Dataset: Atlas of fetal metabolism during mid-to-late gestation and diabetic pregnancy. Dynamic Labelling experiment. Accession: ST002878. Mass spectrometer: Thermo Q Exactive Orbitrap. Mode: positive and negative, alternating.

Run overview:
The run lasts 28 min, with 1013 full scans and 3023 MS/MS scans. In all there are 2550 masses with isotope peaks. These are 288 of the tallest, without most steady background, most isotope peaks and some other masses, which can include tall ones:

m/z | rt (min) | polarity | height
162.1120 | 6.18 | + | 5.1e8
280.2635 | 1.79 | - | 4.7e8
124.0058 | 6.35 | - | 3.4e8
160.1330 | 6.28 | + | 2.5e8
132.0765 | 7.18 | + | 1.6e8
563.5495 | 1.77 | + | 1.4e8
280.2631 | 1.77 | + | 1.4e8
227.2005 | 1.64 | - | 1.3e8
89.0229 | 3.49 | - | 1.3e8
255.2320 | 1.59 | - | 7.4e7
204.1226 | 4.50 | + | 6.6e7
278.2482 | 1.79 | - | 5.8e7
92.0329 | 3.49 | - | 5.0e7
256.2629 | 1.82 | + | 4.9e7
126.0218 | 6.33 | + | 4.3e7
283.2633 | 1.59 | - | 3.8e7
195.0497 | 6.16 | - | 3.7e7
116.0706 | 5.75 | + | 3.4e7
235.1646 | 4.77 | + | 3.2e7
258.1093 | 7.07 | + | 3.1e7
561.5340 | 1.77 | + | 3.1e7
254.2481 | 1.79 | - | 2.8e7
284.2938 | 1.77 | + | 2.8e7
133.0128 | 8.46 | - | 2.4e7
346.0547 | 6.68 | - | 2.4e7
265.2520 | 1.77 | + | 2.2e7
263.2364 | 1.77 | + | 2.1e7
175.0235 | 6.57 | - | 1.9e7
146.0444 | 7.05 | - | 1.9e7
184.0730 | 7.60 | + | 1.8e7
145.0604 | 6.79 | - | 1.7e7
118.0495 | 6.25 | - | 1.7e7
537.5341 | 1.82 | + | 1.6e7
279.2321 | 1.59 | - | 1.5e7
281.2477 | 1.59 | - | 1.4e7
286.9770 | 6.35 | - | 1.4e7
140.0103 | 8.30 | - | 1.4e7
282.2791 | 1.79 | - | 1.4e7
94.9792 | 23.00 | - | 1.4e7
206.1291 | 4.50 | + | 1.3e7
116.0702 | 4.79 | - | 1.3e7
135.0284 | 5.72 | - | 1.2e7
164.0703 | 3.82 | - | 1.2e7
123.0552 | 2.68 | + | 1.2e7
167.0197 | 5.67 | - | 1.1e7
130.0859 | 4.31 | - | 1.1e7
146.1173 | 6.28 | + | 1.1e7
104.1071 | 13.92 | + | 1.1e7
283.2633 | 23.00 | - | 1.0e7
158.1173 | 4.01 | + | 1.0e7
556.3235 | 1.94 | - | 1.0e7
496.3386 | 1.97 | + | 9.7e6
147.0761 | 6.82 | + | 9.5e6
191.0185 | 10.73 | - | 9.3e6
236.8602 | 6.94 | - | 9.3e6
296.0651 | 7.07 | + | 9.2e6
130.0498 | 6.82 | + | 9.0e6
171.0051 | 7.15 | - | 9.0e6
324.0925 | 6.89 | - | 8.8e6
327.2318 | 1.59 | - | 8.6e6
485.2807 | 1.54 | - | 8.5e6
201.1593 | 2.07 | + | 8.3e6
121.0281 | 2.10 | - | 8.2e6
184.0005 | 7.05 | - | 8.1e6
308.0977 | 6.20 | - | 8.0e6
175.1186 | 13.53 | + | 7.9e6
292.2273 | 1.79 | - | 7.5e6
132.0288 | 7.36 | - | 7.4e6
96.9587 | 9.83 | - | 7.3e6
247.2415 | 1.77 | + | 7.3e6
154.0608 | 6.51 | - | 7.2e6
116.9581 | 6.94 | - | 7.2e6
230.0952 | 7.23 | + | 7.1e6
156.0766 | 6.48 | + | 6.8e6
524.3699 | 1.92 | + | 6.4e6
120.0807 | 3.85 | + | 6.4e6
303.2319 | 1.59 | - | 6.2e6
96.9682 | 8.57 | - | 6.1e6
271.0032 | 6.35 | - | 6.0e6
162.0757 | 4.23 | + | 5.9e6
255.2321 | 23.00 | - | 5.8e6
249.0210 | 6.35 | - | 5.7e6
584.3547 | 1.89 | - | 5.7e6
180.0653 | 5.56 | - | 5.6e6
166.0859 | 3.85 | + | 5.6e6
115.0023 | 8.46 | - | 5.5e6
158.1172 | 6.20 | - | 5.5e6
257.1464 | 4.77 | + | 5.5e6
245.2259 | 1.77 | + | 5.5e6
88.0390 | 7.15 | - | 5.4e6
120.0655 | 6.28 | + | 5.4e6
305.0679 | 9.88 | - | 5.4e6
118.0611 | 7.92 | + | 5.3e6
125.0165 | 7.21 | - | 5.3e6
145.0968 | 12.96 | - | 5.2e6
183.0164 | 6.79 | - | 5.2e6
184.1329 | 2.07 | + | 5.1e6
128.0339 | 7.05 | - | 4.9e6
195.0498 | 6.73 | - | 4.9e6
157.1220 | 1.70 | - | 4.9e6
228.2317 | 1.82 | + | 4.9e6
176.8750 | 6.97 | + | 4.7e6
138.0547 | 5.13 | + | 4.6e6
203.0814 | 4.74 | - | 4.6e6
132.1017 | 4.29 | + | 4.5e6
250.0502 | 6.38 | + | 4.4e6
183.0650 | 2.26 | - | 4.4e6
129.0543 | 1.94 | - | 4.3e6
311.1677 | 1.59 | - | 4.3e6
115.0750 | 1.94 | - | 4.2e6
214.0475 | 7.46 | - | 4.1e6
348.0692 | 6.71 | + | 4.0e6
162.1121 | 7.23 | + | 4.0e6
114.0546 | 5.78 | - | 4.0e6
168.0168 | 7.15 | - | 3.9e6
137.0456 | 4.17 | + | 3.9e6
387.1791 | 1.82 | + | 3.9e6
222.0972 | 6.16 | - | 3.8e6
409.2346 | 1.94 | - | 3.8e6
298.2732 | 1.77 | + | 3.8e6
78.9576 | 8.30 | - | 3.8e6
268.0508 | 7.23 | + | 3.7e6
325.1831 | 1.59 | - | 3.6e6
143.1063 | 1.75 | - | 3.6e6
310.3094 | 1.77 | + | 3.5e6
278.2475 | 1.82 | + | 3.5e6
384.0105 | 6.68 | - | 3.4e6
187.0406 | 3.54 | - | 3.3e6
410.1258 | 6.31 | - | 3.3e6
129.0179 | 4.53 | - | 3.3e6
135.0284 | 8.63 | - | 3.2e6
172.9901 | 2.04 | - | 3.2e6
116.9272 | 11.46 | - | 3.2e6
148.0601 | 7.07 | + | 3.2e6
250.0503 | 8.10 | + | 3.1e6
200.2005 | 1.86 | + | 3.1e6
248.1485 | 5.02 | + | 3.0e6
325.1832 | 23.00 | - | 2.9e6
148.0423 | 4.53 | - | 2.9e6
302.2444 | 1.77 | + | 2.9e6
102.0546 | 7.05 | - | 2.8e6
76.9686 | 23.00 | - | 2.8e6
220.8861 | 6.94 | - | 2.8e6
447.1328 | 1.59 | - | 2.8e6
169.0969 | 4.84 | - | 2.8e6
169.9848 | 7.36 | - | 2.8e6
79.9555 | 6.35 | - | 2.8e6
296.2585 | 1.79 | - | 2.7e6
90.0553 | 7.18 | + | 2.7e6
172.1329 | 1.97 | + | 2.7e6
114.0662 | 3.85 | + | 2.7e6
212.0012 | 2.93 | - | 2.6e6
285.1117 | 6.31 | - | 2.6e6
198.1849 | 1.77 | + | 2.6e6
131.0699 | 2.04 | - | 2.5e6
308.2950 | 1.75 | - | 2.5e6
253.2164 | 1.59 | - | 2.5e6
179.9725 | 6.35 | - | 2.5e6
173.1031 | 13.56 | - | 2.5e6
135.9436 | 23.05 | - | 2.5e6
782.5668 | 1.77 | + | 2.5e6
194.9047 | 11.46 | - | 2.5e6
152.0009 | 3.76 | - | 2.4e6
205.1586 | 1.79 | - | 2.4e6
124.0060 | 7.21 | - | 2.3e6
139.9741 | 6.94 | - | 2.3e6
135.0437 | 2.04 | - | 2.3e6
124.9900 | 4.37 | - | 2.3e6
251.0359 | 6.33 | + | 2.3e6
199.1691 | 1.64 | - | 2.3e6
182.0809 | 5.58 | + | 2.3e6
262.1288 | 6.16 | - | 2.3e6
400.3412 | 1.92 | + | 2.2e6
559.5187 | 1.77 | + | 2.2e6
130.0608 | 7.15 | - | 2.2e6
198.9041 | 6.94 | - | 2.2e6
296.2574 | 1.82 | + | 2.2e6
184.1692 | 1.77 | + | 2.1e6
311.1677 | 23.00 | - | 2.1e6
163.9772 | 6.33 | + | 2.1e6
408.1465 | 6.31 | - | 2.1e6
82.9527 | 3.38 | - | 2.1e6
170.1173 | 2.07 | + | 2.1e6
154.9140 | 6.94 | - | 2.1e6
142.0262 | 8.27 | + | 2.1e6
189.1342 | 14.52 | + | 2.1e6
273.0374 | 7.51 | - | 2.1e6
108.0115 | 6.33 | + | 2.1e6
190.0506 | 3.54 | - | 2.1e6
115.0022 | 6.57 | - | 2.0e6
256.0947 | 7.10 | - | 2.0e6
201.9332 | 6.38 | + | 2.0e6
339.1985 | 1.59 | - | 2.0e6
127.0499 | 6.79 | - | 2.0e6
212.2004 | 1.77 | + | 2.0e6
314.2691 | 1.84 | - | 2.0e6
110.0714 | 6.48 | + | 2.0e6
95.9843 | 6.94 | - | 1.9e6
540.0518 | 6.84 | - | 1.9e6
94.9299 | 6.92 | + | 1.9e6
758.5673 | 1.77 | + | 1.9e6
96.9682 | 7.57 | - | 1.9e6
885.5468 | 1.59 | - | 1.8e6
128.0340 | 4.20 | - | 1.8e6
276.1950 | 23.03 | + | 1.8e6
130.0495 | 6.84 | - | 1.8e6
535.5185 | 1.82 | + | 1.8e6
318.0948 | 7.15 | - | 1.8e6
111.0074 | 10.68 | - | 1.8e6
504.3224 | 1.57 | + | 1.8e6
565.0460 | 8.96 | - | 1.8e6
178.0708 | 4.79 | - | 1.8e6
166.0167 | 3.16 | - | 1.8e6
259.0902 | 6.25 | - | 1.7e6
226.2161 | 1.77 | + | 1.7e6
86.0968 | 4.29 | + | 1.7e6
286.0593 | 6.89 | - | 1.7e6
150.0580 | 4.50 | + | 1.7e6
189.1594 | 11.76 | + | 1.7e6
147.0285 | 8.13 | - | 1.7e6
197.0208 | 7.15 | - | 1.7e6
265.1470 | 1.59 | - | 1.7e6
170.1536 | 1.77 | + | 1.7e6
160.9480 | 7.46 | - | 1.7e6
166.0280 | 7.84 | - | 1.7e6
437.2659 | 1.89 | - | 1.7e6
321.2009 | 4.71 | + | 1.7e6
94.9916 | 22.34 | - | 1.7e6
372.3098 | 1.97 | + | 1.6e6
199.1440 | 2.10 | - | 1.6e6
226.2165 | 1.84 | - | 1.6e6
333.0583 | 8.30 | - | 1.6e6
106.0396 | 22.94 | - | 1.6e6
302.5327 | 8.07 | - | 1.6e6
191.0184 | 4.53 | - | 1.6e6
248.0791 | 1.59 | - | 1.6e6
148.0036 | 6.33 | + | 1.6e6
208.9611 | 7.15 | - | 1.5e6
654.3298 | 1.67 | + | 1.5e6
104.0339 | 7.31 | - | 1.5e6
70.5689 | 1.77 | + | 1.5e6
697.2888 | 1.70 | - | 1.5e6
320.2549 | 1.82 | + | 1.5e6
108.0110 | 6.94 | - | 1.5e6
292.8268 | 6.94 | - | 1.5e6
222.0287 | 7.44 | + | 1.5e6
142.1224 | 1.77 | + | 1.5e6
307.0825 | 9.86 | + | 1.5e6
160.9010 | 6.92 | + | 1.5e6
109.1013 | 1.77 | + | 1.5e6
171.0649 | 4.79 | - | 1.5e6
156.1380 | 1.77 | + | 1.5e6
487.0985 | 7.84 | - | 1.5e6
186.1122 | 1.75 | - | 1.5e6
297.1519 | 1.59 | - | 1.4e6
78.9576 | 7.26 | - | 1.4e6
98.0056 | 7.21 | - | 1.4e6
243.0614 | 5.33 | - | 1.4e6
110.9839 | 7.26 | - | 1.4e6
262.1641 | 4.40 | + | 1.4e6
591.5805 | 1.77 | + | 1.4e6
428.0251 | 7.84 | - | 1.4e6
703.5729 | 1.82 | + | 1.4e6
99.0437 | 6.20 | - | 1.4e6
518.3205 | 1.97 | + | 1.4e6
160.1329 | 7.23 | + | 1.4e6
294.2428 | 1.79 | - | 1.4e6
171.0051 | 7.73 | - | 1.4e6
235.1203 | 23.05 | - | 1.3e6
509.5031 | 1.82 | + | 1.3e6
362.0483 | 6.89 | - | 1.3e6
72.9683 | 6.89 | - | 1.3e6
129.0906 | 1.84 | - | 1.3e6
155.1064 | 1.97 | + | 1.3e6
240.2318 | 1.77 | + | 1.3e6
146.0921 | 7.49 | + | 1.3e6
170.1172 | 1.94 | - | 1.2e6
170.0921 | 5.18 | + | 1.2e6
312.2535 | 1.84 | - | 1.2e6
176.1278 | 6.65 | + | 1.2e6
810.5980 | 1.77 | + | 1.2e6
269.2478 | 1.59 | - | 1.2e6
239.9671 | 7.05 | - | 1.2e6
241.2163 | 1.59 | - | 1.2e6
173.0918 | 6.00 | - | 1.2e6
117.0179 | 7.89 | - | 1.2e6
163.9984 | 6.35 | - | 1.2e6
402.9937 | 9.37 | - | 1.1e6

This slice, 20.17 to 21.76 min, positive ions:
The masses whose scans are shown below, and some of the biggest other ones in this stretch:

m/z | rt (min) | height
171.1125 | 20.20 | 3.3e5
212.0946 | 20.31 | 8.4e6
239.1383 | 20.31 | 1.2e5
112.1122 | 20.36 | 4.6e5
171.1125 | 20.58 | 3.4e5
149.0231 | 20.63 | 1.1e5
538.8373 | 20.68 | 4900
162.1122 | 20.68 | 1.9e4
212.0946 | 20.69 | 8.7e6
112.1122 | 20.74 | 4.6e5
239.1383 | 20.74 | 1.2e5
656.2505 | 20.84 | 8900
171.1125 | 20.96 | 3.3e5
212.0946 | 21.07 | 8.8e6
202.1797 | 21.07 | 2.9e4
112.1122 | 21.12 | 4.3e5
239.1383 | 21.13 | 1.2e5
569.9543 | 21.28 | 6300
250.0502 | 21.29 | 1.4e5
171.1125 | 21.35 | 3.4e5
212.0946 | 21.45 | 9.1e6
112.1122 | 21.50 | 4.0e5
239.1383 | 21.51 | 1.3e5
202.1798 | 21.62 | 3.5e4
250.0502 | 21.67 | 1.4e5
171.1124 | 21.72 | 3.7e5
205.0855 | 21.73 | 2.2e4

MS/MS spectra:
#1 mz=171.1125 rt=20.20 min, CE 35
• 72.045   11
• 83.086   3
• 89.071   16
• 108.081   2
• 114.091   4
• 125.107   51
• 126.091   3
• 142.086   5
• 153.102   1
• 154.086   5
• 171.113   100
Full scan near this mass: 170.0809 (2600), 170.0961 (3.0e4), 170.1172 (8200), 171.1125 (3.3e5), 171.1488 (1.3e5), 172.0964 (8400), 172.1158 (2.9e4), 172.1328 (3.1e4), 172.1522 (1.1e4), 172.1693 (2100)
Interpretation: Ion formula C8H15N2O2+; adduct and structure open.
Annotated peaks: 72.045 C3H6NO+ (C5H9NO lost); 83.086 C6H11+ (C2H4N2O2 lost); 89.071 C3H9N2O+ (C5H6O lost); 108.081 C7H10N+ (CH5NO2 lost); 114.091 C6H12NO+ (C2H3NO lost); 125.107 C7H13N2+ (CH2O2 lost); 126.091 C7H12NO+ (CH3NO lost); 142.086 C7H12NO2+ (CH3N lost); 154.086 C8H12NO2+ (NH3 lost); 171.113 precursor

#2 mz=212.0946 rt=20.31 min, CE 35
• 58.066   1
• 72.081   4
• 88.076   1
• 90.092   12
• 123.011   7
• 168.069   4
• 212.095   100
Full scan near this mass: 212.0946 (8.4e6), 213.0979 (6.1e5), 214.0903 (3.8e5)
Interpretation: Ion formula C7H18NO4S+; adduct and structure open. Class: Organic sulfonic acids and derivatives.
Annotated peaks: 58.066 C3H8N+; 72.081 C4H10N+; 88.076 C4H10NO+; 90.092 C4H12NO+; 123.011 C3H7O3S+ (C4H11NO lost); 168.069 C5H14NO3S+ (C2H4O lost); 212.095 precursor

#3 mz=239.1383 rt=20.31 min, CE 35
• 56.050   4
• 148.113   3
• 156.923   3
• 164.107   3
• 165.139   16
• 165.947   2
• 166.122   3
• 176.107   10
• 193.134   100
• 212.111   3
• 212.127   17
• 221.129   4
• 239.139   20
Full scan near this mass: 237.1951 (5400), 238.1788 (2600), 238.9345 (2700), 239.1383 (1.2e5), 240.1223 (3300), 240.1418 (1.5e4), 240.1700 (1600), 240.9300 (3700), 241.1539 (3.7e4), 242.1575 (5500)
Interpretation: Ion formula C12H19N2O3+; adduct and structure open. Class: Carboxylic acids and derivatives.
Annotated peaks: 56.050 C3H6N+; 165.139 C10H17N2+ (C2H2O3 lost); 176.107 C11H14NO+ (CH5NO2 lost); 193.134 C11H17N2O+ (CH2O2 lost); 212.127 C11H18NO3+ (HCN lost); 239.139 precursor
Candidates for C12H18N2O3 [M+H]+, with the chance of each: 4% O=C(O)C1C2CNCC(C2)C2CCCC(=O)N21; 4% 2-amino-6-(2-formyl-5-methylpyrrol-1-yl)hexanoic acid, Cc1ccc(C=O)n1CCCCC(N)C(=O)O (in silico); 3% O=C(O)C1CC2(CN1)CC1(CCCC1)NC2=O; 89% something else

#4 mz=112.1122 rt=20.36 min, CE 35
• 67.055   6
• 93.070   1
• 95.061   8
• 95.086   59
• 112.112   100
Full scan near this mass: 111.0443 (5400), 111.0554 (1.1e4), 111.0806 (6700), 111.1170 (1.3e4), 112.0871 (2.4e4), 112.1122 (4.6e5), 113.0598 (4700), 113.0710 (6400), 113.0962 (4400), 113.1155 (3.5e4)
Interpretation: Ion formula C7H14N+; adduct and structure open.
Annotated peaks: 67.055 C5H7+ (C2H7N lost); 95.086 C7H11+ (NH3 lost); 112.112 precursor

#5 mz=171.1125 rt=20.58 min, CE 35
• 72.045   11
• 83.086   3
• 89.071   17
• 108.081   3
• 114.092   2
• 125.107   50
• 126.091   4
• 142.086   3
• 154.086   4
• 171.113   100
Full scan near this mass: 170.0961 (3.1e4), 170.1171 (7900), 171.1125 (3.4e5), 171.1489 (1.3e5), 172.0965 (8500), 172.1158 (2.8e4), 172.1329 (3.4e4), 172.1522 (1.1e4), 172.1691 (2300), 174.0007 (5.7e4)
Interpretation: Ion formula C8H15N2O2+; adduct and structure open.
Annotated peaks: 72.045 C3H6NO+ (C5H9NO lost); 83.086 C6H11+ (C2H4N2O2 lost); 89.071 C3H9N2O+ (C5H6O lost); 108.081 C7H10N+ (CH5NO2 lost); 114.092 C6H12NO+ (C2H3NO lost); 125.107 C7H13N2+ (CH2O2 lost); 126.091 C7H12NO+ (CH3NO lost); 142.086 C7H12NO2+ (CH3N lost); 154.086 C8H12NO2+ (NH3 lost); 171.113 precursor

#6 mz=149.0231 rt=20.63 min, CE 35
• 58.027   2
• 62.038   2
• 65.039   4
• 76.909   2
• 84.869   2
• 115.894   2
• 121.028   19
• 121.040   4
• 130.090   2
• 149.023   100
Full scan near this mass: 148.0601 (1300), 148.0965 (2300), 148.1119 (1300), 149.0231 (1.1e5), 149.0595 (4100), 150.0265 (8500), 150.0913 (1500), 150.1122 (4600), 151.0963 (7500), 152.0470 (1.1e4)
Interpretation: Ion formula C8H5O3+; adduct and structure open.
Annotated peaks: 65.039 C5H5+ (C3O3 lost); 121.028 C7H5O2+ (CO lost); 149.023 precursor

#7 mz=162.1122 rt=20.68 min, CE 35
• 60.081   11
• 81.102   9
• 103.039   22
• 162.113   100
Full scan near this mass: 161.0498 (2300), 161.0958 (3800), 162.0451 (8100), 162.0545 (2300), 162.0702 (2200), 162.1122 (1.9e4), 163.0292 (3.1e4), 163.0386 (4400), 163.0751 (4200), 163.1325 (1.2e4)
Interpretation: Ion formula C7H16NO3+; adduct and structure open.
Annotated peaks: 60.081 C3H10N+; 103.039 C4H7O3+ (C3H9N lost); 162.113 precursor

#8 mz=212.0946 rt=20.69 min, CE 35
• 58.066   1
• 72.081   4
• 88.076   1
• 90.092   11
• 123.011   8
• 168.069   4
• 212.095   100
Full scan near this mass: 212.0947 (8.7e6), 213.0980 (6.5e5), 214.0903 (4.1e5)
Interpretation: Ion formula C7H18NO4S+; adduct and structure open. Class: Organic sulfonic acids and derivatives.
Annotated peaks: 58.066 C3H8N+; 72.081 C4H10N+; 88.076 C4H10NO+; 90.092 C4H12NO+; 123.011 C3H7O3S+ (C4H11NO lost); 168.069 C5H14NO3S+ (C2H4O lost); 212.095 precursor

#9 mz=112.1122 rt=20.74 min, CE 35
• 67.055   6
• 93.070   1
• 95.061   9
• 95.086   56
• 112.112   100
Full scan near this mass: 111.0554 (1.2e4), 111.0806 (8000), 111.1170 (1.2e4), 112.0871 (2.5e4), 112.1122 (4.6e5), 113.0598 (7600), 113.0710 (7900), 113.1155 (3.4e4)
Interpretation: Ion formula C7H14N+; adduct and structure open.
Annotated peaks: 67.055 C5H7+ (C2H7N lost); 95.086 C7H11+ (NH3 lost); 112.112 precursor

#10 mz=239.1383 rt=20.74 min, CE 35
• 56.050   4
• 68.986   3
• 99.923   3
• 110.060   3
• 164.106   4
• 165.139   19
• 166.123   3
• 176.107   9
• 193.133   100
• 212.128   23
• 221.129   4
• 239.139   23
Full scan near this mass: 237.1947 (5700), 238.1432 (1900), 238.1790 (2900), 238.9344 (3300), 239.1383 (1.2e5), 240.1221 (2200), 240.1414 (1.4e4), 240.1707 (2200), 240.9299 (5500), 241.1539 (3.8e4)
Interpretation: Ion formula C12H19N2O3+; adduct and structure open. Class: Carboxylic acids and derivatives.
Annotated peaks: 164.106 C10H14NO+ (C2H5NO2 lost); 165.139 C10H17N2+ (C2H2O3 lost); 176.107 C11H14NO+ (CH5NO2 lost); 193.133 C11H17N2O+ (CH2O2 lost); 212.128 C11H18NO3+ (HCN lost); 221.129 C12H17N2O2+ (H2O lost); 239.139 precursor
Candidates for C12H18N2O3 [M+H]+, with the chance of each: 4% O=C(O)C1C2CNCC(C2)C2CCCC(=O)N21; 4% 2-amino-6-(2-formyl-5-methylpyrrol-1-yl)hexanoic acid, Cc1ccc(C=O)n1CCCCC(N)C(=O)O (in silico); 3% O=C(O)C1CC2(CN1)CC1(CCCC1)NC2=O; 89% something else

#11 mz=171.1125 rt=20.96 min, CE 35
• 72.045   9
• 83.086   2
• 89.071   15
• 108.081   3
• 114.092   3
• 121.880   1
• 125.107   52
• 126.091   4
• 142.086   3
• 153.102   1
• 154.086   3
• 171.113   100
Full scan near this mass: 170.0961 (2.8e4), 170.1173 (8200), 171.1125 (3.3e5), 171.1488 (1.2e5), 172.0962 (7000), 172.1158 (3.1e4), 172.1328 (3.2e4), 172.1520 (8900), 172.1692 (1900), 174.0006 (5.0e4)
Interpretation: Ion formula C8H15N2O2+; adduct and structure open.
Annotated peaks: 72.045 C3H6NO+ (C5H9NO lost); 83.086 C6H11+ (C2H4N2O2 lost); 89.071 C3H9N2O+ (C5H6O lost); 108.081 C7H10N+ (CH5NO2 lost); 114.092 C6H12NO+ (C2H3NO lost); 125.107 C7H13N2+ (CH2O2 lost); 126.091 C7H12NO+ (CH3NO lost); 142.086 C7H12NO2+ (CH3N lost); 154.086 C8H12NO2+ (NH3 lost); 171.113 precursor

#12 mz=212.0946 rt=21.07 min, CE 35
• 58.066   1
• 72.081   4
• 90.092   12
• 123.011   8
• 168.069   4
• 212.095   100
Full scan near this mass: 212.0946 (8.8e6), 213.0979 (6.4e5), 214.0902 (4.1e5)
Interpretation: Ion formula C7H18NO4S+; adduct and structure open. Class: Organic sulfonic acids and derivatives.
Annotated peaks: 58.066 C3H8N+; 72.081 C4H10N+; 90.092 C4H12NO+; 123.011 C3H7O3S+ (C4H11NO lost); 168.069 C5H14NO3S+ (C2H4O lost); 212.095 precursor

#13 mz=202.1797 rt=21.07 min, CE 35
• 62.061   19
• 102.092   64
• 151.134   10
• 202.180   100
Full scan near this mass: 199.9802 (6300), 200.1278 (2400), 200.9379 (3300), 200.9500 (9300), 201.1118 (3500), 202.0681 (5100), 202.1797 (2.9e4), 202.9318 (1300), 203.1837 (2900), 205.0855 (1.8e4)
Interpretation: Ion formula C11H24NO2+; adduct and structure open.
Annotated peaks: 62.061 C2H8NO+; 102.092 C5H12NO+; 202.180 precursor
Candidates for C11H23NO2 [M+H]+, with the chance of each: 46% 4-Hydroxy-1-(2-hydroxyethyl)-2,2,6,6-tetramethylpiperidine, CC1(C)CC(O)CC(C)(C)N1CCO; 54% something else

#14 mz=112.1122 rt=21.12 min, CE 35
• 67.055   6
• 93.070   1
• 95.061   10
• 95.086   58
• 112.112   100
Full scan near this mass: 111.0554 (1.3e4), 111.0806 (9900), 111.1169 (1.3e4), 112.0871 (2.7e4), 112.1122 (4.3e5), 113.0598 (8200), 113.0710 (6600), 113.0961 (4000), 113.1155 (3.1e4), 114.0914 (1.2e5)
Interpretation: Ion formula C7H14N+; adduct and structure open.
Annotated peaks: 67.055 C5H7+ (C2H7N lost); 95.086 C7H11+ (NH3 lost); 112.112 precursor

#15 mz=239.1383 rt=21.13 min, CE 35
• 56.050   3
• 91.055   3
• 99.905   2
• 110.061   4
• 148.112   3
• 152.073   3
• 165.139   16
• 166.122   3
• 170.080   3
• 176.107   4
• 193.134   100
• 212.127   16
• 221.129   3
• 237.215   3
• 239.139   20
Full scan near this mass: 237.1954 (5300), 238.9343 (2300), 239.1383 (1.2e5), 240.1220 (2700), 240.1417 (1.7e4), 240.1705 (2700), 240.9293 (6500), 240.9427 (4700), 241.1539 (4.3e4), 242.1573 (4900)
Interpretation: Ion formula C12H19N2O3+; adduct and structure open. Class: Carboxylic acids and derivatives.
Annotated peaks: 110.061 C6H8NO+; 165.139 C10H17N2+ (C2H2O3 lost); 193.134 C11H17N2O+ (CH2O2 lost); 212.127 C11H18NO3+ (HCN lost); 239.139 precursor
Candidates for C12H18N2O3 [M+H]+, with the chance of each: 4% O=C(O)C1C2CNCC(C2)C2CCCC(=O)N21; 4% 2-amino-6-(2-formyl-5-methylpyrrol-1-yl)hexanoic acid, Cc1ccc(C=O)n1CCCCC(N)C(=O)O (in silico); 3% O=C(O)C1CC2(CN1)CC1(CCCC1)NC2=O; 89% something else

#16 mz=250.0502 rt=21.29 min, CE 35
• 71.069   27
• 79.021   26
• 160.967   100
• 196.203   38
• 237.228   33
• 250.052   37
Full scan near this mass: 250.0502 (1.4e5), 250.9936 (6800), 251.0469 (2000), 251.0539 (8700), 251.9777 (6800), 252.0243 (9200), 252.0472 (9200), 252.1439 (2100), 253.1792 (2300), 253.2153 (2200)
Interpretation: Ion formula C7H17KNO4S+; adduct and structure open. Another ion of the same compound would help confirm this.
Annotated peaks: 79.021 C2H7OS+; 160.967 C3H6KO3S+ (C4H11NO lost); 250.052 precursor

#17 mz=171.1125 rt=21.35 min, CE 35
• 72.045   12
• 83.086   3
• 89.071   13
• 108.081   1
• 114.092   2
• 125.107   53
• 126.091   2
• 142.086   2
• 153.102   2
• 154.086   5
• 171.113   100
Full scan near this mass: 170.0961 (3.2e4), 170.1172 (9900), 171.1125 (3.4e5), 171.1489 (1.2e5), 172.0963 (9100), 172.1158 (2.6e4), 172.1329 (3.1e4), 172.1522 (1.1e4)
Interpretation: Ion formula C8H15N2O2+; adduct and structure open.
Annotated peaks: 72.045 C3H6NO+ (C5H9NO lost); 83.086 C6H11+ (C2H4N2O2 lost); 89.071 C3H9N2O+ (C5H6O lost); 125.107 C7H13N2+ (CH2O2 lost); 126.091 C7H12NO+ (CH3NO lost); 142.086 C7H12NO2+ (CH3N lost); 154.086 C8H12NO2+ (NH3 lost); 171.113 precursor

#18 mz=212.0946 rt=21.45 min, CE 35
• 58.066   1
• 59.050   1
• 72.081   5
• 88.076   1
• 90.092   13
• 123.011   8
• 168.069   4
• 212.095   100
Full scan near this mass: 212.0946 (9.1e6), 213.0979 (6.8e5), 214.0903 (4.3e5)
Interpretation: Ion formula C7H18NO4S+; adduct and structure open. Class: Organic sulfonic acids and derivatives.
Annotated peaks: 58.066 C3H8N+; 59.050 C3H7O+; 72.081 C4H10N+; 88.076 C4H10NO+; 90.092 C4H12NO+; 123.011 C3H7O3S+ (C4H11NO lost); 168.069 C5H14NO3S+ (C2H4O lost); 212.095 precursor

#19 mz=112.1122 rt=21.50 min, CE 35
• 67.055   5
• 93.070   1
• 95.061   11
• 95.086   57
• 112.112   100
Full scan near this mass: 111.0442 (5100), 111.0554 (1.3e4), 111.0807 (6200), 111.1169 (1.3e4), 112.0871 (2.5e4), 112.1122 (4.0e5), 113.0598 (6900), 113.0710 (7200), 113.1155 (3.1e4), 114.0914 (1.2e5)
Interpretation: Ion formula C7H14N+; adduct and structure open.
Annotated peaks: 67.055 C5H7+ (C2H7N lost); 95.086 C7H11+ (NH3 lost); 112.112 precursor

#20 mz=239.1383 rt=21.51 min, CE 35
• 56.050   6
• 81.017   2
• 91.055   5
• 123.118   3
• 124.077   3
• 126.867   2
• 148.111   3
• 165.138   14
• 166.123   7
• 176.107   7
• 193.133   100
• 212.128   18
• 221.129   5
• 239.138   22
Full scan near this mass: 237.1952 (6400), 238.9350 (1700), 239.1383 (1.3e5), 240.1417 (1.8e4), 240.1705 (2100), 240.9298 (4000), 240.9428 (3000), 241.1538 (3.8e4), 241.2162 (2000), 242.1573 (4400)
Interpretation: Ion formula C12H19N2O3+; adduct and structure open. Class: Carboxylic acids and derivatives.
Annotated peaks: 56.050 C3H6N+; 91.055 C7H7+; 165.138 C10H17N2+ (C2H2O3 lost); 166.123 C10H16NO+ (C2H3NO2 lost); 176.107 C11H14NO+ (CH5NO2 lost); 193.133 C11H17N2O+ (CH2O2 lost); 212.128 C11H18NO3+ (HCN lost); 221.129 C12H17N2O2+ (H2O lost); 239.138 precursor
Candidates for C12H18N2O3 [M+H]+, with the chance of each: 4% O=C(O)C1C2CNCC(C2)C2CCCC(=O)N21; 4% 2-amino-6-(2-formyl-5-methylpyrrol-1-yl)hexanoic acid, Cc1ccc(C=O)n1CCCCC(N)C(=O)O (in silico); 3% O=C(O)C1CC2(CN1)CC1(CCCC1)NC2=O; 89% something else

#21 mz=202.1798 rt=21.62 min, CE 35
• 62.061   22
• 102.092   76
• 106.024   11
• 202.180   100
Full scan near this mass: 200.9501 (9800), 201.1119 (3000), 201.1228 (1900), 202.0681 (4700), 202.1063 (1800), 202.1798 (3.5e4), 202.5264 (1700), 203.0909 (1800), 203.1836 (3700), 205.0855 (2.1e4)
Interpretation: Ion formula C11H24NO2+; adduct and structure open.
Annotated peaks: 62.061 C2H8NO+; 102.092 C5H12NO+; 202.180 precursor
Candidates for C11H23NO2 [M+H]+, with the chance of each: 46% 4-Hydroxy-1-(2-hydroxyethyl)-2,2,6,6-tetramethylpiperidine, CC1(C)CC(O)CC(C)(C)N1CCO; 54% something else

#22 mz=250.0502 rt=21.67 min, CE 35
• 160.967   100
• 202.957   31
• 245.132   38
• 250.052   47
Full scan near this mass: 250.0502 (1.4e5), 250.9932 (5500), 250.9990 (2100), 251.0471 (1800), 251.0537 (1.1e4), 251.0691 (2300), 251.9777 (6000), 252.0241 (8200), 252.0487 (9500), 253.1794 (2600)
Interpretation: Ion formula C7H17KNO4S+; adduct and structure open. Another ion of the same compound would help confirm this.
Annotated peaks: 160.967 C3H6KO3S+ (C4H11NO lost); 250.052 precursor

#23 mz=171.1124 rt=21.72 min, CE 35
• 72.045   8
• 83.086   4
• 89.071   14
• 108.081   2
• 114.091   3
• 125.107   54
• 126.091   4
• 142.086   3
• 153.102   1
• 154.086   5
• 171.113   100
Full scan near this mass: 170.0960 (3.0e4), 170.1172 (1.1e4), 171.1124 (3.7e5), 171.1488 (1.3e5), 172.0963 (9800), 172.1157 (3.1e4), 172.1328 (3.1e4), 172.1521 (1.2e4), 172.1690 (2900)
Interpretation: Ion formula C8H15N2O2+; adduct and structure open.
Annotated peaks: 72.045 C3H6NO+ (C5H9NO lost); 83.086 C6H11+ (C2H4N2O2 lost); 89.071 C3H9N2O+ (C5H6O lost); 114.091 C6H12NO+ (C2H3NO lost); 125.107 C7H13N2+ (CH2O2 lost); 126.091 C7H12NO+ (CH3NO lost); 142.086 C7H12NO2+ (CH3N lost); 154.086 C8H12NO2+ (NH3 lost); 171.113 precursor

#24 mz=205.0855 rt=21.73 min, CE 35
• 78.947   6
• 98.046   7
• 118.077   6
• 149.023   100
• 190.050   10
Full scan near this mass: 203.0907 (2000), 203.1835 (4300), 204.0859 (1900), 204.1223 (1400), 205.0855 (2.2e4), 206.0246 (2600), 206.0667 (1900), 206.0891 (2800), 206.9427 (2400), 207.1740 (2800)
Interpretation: Ion formula C12H13O3+; adduct and structure open.
Annotated peaks: 149.023 C8H5O3+ (C4H8 lost)
Candidates for C12H14O4 [M+H-H2O]+, with the chance of each: 27% Diethyl phthalate, CCOC(=O)c1ccccc1C(=O)OCC; 73% something else

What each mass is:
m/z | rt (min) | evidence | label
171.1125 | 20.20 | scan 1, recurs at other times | C8H15N2O2+ (perhaps background, or a peak's tail)
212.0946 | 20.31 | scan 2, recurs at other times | C7H18NO4S+ (perhaps background, or a peak's tail)
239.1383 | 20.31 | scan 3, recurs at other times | C12H19N2O3+ (perhaps background, or a peak's tail)
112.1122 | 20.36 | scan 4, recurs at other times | C7H14N+ (perhaps background, or a peak's tail)
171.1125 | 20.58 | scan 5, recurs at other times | C8H15N2O2+ (perhaps background, or a peak's tail)
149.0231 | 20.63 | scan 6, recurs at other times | C8H5O3+ (perhaps background, or a peak's tail)
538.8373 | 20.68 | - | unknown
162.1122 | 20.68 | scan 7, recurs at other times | C7H16NO3+ (perhaps background, or a peak's tail)
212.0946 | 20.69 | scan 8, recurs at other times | C7H18NO4S+ (perhaps background, or a peak's tail)
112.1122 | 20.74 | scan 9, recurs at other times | C7H14N+ (perhaps background, or a peak's tail)
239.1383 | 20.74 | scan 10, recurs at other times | C12H19N2O3+ (perhaps background, or a peak's tail)
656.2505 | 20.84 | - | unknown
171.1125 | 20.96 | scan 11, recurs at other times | C8H15N2O2+ (perhaps background, or a peak's tail)
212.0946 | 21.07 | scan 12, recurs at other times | C7H18NO4S+ (perhaps background, or a peak's tail)
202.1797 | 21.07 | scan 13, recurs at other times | C11H24NO2+ (perhaps background, or a peak's tail)
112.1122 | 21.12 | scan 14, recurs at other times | C7H14N+ (perhaps background, or a peak's tail)
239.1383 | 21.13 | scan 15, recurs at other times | C12H19N2O3+ (perhaps background, or a peak's tail)
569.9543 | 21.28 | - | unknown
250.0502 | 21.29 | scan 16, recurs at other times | probably C7H17KNO4S+ (perhaps background, or a peak's tail)
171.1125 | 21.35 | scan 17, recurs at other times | C8H15N2O2+ (perhaps background, or a peak's tail)
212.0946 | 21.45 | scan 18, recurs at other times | C7H18NO4S+ (perhaps background, or a peak's tail)
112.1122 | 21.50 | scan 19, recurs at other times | C7H14N+ (perhaps background, or a peak's tail)
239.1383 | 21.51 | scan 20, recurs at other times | C12H19N2O3+ (perhaps background, or a peak's tail)
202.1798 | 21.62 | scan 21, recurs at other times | C11H24NO2+ (perhaps background, or a peak's tail)
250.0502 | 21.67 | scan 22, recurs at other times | probably C7H17KNO4S+ (perhaps background, or a peak's tail)
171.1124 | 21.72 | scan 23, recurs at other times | C8H15N2O2+ (perhaps background, or a peak's tail)
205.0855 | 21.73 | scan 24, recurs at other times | C12H13O3+ (perhaps background, or a peak's tail)